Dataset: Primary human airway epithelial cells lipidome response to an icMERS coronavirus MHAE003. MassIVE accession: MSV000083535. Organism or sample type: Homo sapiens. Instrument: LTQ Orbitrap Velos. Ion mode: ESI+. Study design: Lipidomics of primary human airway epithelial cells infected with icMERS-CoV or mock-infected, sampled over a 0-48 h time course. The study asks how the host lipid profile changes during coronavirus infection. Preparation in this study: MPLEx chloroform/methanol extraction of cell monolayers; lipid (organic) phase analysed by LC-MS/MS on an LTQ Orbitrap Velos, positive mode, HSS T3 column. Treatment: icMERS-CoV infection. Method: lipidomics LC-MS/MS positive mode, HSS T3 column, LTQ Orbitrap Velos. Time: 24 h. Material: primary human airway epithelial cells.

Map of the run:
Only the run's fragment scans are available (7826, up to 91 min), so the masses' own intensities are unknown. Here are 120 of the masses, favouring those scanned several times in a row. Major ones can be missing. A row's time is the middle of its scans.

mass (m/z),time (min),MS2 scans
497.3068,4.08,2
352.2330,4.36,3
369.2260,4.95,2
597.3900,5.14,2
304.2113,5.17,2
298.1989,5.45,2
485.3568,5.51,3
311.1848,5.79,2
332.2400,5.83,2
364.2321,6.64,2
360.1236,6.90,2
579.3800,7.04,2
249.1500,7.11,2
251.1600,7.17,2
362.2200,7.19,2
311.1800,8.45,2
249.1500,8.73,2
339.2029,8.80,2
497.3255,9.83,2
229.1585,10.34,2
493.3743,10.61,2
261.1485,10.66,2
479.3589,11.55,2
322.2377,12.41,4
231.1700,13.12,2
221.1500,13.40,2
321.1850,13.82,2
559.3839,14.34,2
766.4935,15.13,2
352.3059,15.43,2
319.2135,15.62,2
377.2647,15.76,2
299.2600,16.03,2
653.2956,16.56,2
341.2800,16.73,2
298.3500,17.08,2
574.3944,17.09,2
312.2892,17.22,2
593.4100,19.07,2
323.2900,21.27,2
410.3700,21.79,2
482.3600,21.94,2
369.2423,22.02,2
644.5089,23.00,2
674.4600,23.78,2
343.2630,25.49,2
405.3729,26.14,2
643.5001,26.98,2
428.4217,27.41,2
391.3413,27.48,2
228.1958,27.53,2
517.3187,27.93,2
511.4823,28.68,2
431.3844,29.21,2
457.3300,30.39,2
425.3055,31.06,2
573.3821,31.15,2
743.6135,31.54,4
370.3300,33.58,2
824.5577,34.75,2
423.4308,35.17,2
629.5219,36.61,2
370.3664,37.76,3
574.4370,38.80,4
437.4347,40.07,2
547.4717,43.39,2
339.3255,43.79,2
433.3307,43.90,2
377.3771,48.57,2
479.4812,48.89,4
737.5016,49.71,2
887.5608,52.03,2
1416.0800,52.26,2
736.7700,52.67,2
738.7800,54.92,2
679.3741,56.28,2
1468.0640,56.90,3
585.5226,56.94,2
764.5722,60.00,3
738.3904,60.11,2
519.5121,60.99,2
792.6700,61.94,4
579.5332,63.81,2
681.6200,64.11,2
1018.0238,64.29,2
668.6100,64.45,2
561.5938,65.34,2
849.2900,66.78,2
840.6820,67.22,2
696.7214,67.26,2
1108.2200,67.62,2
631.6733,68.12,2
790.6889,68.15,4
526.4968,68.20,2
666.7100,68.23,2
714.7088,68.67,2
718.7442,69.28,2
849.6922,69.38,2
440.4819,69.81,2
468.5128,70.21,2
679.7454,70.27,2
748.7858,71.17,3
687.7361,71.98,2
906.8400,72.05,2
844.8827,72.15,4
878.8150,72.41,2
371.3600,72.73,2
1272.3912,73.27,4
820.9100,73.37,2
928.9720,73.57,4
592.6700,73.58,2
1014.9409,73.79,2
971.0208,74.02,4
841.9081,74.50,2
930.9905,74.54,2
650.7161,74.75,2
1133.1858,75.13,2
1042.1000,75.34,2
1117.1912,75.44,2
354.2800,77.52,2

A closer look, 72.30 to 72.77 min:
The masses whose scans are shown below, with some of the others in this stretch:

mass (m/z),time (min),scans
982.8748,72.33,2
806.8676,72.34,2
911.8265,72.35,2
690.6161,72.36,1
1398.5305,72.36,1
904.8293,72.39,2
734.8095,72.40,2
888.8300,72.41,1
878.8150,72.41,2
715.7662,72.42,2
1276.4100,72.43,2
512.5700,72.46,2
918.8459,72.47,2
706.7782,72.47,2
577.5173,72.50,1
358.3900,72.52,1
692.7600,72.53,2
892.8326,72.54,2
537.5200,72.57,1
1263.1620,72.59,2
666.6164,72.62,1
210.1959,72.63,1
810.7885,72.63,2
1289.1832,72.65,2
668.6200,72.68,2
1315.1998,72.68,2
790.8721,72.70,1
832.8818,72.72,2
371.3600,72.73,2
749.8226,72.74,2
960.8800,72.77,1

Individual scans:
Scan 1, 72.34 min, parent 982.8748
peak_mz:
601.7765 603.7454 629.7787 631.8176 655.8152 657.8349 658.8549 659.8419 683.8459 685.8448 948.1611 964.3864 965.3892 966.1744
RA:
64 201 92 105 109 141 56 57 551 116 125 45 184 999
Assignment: Ion formula probably C63H116NO6+. Much of the strong signal is not assigned to this ion.

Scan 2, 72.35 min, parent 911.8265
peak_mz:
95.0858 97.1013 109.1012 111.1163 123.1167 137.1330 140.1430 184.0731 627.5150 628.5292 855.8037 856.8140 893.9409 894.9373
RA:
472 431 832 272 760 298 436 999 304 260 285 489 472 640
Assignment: By mass alone: 140.1430 C9H18N+, 137.1330 C10H17+, 123.1167 C9H15+, 111.1163 C8H15+, 109.1012 C8H13+, 97.1013 C7H13+, 95.0858 C7H11+.

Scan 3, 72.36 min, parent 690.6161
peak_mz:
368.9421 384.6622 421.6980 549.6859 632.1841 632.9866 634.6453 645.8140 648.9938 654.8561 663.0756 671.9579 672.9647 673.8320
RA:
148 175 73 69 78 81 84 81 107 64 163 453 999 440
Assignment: Reads as inorganic or metal-containing ion. (p = 0.65)

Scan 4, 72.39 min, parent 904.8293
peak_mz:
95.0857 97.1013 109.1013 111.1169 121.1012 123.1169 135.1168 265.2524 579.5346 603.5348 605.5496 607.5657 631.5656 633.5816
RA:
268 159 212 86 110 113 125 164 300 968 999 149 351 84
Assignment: Lipid: TG 54:2 (C57H106O6, [M+NH4]+).
Annotated peaks: 95.0857 = C7H11+ | 97.1013 = C7H13+ | 109.1013 = C8H13+ | 111.1169 = C8H15+ | 121.1012 = C9H13+ | 123.1169 = C9H15+ | 135.1168 = C10H15+ | 265.2524 = C18H33O+ | 579.5346 = C37H71O4+ | 603.5348 = C39H71O4+ | 605.5496 = C39H73O4+ | 607.5657 = C39H75O4+ | 631.5656 = C41H75O4+ | 633.5816 = C41H77O4+

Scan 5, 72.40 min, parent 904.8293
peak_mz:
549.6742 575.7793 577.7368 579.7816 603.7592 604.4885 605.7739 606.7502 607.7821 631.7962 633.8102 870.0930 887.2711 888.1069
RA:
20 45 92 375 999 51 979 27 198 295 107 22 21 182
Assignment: Ion formula probably C57H110NO6+. This scan alone may not settle the call.

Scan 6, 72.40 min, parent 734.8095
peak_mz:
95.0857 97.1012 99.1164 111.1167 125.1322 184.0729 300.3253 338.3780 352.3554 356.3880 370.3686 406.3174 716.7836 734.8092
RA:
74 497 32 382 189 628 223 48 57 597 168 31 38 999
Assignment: By mass alone: 125.1322 C9H17+, 111.1167 C8H15+, 99.1164 C7H15+, 97.1012 C7H13+, 95.0857 C7H11+.

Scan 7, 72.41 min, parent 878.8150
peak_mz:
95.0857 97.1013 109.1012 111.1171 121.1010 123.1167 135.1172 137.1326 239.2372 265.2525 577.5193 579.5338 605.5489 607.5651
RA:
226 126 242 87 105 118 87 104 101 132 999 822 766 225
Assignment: Lipid: TG 52:1 (C55H104O6, [M+NH4]+).
Annotated peaks: 95.0857 = C7H11+ | 97.1013 = C7H13+ | 109.1012 = C8H13+ | 111.1171 = C8H15+ | 121.1010 = C9H13+ | 123.1167 = C9H15+ | 135.1172 = C10H15+ | 137.1326 = C10H17+ | 239.2372 = C16H31O+ | 265.2525 = C18H33O+ | 577.5193 = C37H69O4+ | 579.5338 = C37H71O4+ | 605.5489 = C39H73O4+ | 607.5651 = C39H75O4+

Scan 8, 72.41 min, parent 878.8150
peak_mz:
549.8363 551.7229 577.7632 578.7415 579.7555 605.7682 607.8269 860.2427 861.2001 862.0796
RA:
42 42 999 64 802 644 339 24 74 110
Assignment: Ion formula probably C55H108NO6+.

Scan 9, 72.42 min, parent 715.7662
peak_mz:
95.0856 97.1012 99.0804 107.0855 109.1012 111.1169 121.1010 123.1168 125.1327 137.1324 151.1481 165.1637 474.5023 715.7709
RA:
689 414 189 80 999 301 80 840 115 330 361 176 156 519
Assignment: Ranked ion formulas (unconfirmed): C50H99O+ 0.34. By mass alone: 165.1637 C12H21+, 151.1481 C11H19+, 137.1324 C10H17+, 125.1327 C9H17+, 123.1168 C9H15+, 121.1010 C9H13+, 111.1169 C8H15+, 109.1012 C8H13+, 107.0855 C8H11+, 97.1012 C7H13+, 95.0856 C7H11+.

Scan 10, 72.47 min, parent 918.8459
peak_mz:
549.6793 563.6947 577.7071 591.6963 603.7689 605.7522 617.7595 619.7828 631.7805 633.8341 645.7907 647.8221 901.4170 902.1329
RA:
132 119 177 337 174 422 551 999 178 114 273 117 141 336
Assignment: Ion formula probably C58H112NO6+.

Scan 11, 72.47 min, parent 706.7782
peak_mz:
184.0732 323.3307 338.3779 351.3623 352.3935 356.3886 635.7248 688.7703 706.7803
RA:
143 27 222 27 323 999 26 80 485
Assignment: Precursor ion composition C48H100NO+; no structure assigned.
Annotated peaks: 338.3779 = C23H48N+ | 352.3935 = C24H50N+ | 356.3886 = C23H50NO+ | 688.7703 = C48H98N+ | 706.7803 = C48H100NO+ (precursor)

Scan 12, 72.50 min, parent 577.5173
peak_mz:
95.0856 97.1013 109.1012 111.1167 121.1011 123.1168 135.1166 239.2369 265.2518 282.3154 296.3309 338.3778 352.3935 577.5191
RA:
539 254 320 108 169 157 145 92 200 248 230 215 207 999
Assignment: C37H69O4+; most likely C37H70O5 as [M+H-H2O]+. No structure assigned. (p = 0.90). Class: Glycerolipids.
Annotated peaks: 95.0856 = C7H11+ | 97.1013 = C7H13+ | 109.1012 = C8H13+ | 111.1167 = C8H15+ | 121.1011 = C9H13+ | 123.1168 = C9H15+ | 135.1166 = C10H15+ | 239.2369 = C16H31O+ | 265.2518 = C18H33O+ | 577.5191 = C37H69O4+ (precursor)

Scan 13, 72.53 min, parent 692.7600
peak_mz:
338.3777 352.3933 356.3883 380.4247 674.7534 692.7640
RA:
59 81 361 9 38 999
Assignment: Ranked ion formulas (unconfirmed): C47H98NO+ 0.84. Assuming C47H98NO+: peaks explained: 674.7534 C47H96N+, 356.3883 C23H50NO+, 352.3933 C24H50N+, 338.3777 C23H48N+. Mass differences fit H2O to 674.7534.

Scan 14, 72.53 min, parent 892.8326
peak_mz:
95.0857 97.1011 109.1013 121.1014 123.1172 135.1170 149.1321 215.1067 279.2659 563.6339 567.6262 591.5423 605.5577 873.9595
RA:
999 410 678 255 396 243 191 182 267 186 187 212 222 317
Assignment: Ion formula probably C56H110NO6+.
Annotated peaks: 95.0857 = C7H11+ | 97.1011 = C7H13+ | 109.1013 = C8H13+ | 121.1014 = C9H13+ | 123.1172 = C9H15+ | 135.1170 = C10H15+ | 149.1321 = C11H17+ | 215.1067 = C14H15O2+

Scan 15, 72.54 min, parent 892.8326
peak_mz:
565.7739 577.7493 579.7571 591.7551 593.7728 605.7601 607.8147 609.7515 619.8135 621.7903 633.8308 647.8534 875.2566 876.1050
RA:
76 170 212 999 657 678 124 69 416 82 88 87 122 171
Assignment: Ion formula probably C56H110NO6+.

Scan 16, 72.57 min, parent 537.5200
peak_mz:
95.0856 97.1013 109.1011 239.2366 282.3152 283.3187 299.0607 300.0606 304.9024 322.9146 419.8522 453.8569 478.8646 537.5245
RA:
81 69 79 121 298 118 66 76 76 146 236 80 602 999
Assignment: By mass alone: 109.1011 C8H13+, 97.1013 C7H13+, 95.0856 C7H11+.

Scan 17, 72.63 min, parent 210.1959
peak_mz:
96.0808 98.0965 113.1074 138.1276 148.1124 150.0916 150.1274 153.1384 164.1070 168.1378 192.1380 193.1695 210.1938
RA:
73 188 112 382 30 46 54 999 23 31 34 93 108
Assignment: C12H24N3+; most likely C12H23N3 as [M+H]+. No structure assigned. (p = 0.85).
Annotated peaks: 96.0808 = C6H10N+ | 98.0965 = C6H12N+ | 113.1074 = C6H13N2+ | 138.1276 = C9H16N+ | 150.1274 = C10H16N+ | 153.1384 = C9H17N2+ | 193.1695 = C12H21N2+

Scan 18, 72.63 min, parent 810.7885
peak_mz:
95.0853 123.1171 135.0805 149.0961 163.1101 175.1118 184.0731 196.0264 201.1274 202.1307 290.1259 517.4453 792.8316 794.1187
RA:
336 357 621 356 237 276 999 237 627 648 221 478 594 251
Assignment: By mass alone: 123.1171 C9H15+, 95.0853 C7H11+.

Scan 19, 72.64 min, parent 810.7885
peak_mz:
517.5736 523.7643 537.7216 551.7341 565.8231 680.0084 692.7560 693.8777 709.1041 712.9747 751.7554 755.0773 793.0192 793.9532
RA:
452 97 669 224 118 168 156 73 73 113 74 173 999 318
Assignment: Ion formula probably C51H104NO5+. This scan alone may not settle the call.

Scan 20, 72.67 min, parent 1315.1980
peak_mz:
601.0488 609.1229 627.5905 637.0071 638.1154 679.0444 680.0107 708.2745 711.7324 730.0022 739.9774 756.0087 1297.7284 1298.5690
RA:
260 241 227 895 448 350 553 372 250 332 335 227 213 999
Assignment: Ion formula probably C90H156NO4+. Another ion of the same compound would help confirm this. Much of the strong signal is not assigned to this ion.

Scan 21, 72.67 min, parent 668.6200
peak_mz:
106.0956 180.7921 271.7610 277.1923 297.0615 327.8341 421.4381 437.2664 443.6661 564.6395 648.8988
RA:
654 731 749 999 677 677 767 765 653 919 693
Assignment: Ion formula probably C41H82NO5+. This scan alone may not settle the call.

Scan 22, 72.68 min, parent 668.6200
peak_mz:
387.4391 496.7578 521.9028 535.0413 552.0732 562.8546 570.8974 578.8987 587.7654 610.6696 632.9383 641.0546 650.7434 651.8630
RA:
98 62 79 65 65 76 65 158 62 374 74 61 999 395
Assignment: Reads as inorganic or metal-containing ion. (p = 0.65)

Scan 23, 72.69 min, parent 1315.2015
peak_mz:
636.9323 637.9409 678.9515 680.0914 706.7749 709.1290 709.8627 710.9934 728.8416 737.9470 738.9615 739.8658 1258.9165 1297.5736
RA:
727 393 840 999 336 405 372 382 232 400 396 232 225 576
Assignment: Ion formula probably C90H156NO4+. Another ion of the same compound would help confirm this. Much of the strong signal is not assigned to this ion.

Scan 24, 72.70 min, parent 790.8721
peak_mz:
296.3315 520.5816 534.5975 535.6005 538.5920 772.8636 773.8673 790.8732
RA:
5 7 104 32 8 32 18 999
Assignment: [M+H]+ of C54H111NO; a weak lead is N,N-dioctadecyloctadecan-1-amine oxide, CCCCCCCCCCCCCCCCCC[N+]([O-])(CCCCCCCCCCCCCCCCCC)CCCCCCCCCCCCCCCCCC or something close to it. (p = 0.60).
Annotated peaks: 296.3315 = C20H42N+ | 520.5816 = C36H74N+ | 534.5975 = C37H76N+ | 538.5920 = C36H76NO+ | 772.8636 = C54H110N+ | 790.8732 = C54H112NO+ (precursor)

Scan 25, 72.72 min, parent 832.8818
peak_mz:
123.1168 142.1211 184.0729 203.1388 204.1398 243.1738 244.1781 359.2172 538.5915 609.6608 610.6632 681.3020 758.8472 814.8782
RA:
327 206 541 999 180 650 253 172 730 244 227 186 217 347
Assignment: By mass alone: 123.1168 C9H15+.

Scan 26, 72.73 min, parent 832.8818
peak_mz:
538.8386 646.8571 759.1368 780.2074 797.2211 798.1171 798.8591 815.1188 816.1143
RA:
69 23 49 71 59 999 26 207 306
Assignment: Ion formula probably C56H114NO2+. This scan alone may not settle the call. Much of the strong signal is not assigned to this ion.

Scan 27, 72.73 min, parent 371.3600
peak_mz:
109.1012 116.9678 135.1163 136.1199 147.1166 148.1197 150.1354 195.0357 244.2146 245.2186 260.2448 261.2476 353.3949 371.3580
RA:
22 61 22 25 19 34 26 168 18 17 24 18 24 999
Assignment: By mass alone: 147.1166 C11H15+, 135.1163 C10H15+, 109.1012 C8H13+.

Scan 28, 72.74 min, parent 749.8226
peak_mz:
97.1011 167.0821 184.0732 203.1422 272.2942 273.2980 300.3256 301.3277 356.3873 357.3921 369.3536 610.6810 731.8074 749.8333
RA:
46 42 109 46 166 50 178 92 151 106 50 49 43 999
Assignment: Ranked ion formulas (unconfirmed): C50H105N2O+ 0.09. By mass alone: 97.1011 C7H13+.

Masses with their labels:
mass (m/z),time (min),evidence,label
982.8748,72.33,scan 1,tentatively C63H116NO6+ (the spectrum may be mixed)
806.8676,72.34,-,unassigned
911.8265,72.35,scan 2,unassigned
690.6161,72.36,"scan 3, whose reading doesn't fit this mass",unassigned
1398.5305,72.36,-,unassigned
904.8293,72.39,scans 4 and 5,"TG 54:2, C57H106O6 [M+NH4]+"
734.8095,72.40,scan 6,unassigned
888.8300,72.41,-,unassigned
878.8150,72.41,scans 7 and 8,"TG 52:1, C55H104O6 [M+NH4]+"
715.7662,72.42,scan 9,unassigned
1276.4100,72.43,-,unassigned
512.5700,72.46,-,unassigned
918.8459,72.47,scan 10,tentatively C58H112NO6+
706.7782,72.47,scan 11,C48H100NO+
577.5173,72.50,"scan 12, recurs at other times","probably C37H70O5 [M+H-H2O]+ (perhaps background, or a peak's tail)"
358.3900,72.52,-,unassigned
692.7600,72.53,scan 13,unassigned
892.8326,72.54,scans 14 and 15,tentatively C56H110NO6+
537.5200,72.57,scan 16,unassigned
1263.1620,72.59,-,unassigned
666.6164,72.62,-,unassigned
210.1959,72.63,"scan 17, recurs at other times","probably C12H23N3 [M+H]+ (perhaps background, or a peak's tail)"
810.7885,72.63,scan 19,tentatively C51H104NO5+
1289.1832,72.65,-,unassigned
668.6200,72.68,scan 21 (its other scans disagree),tentatively C41H82NO5+
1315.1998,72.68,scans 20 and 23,tentatively C90H156NO4+ (the spectrum may be mixed)
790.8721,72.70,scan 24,"tentatively N,N-dioctadecyloctadecan-1-amine oxide or an isomer, C54H111NO [M+H]+, usually a lab contaminant"
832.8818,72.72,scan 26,tentatively C56H114NO2+ (the spectrum may be mixed)
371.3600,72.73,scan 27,unassigned
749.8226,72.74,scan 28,unassigned
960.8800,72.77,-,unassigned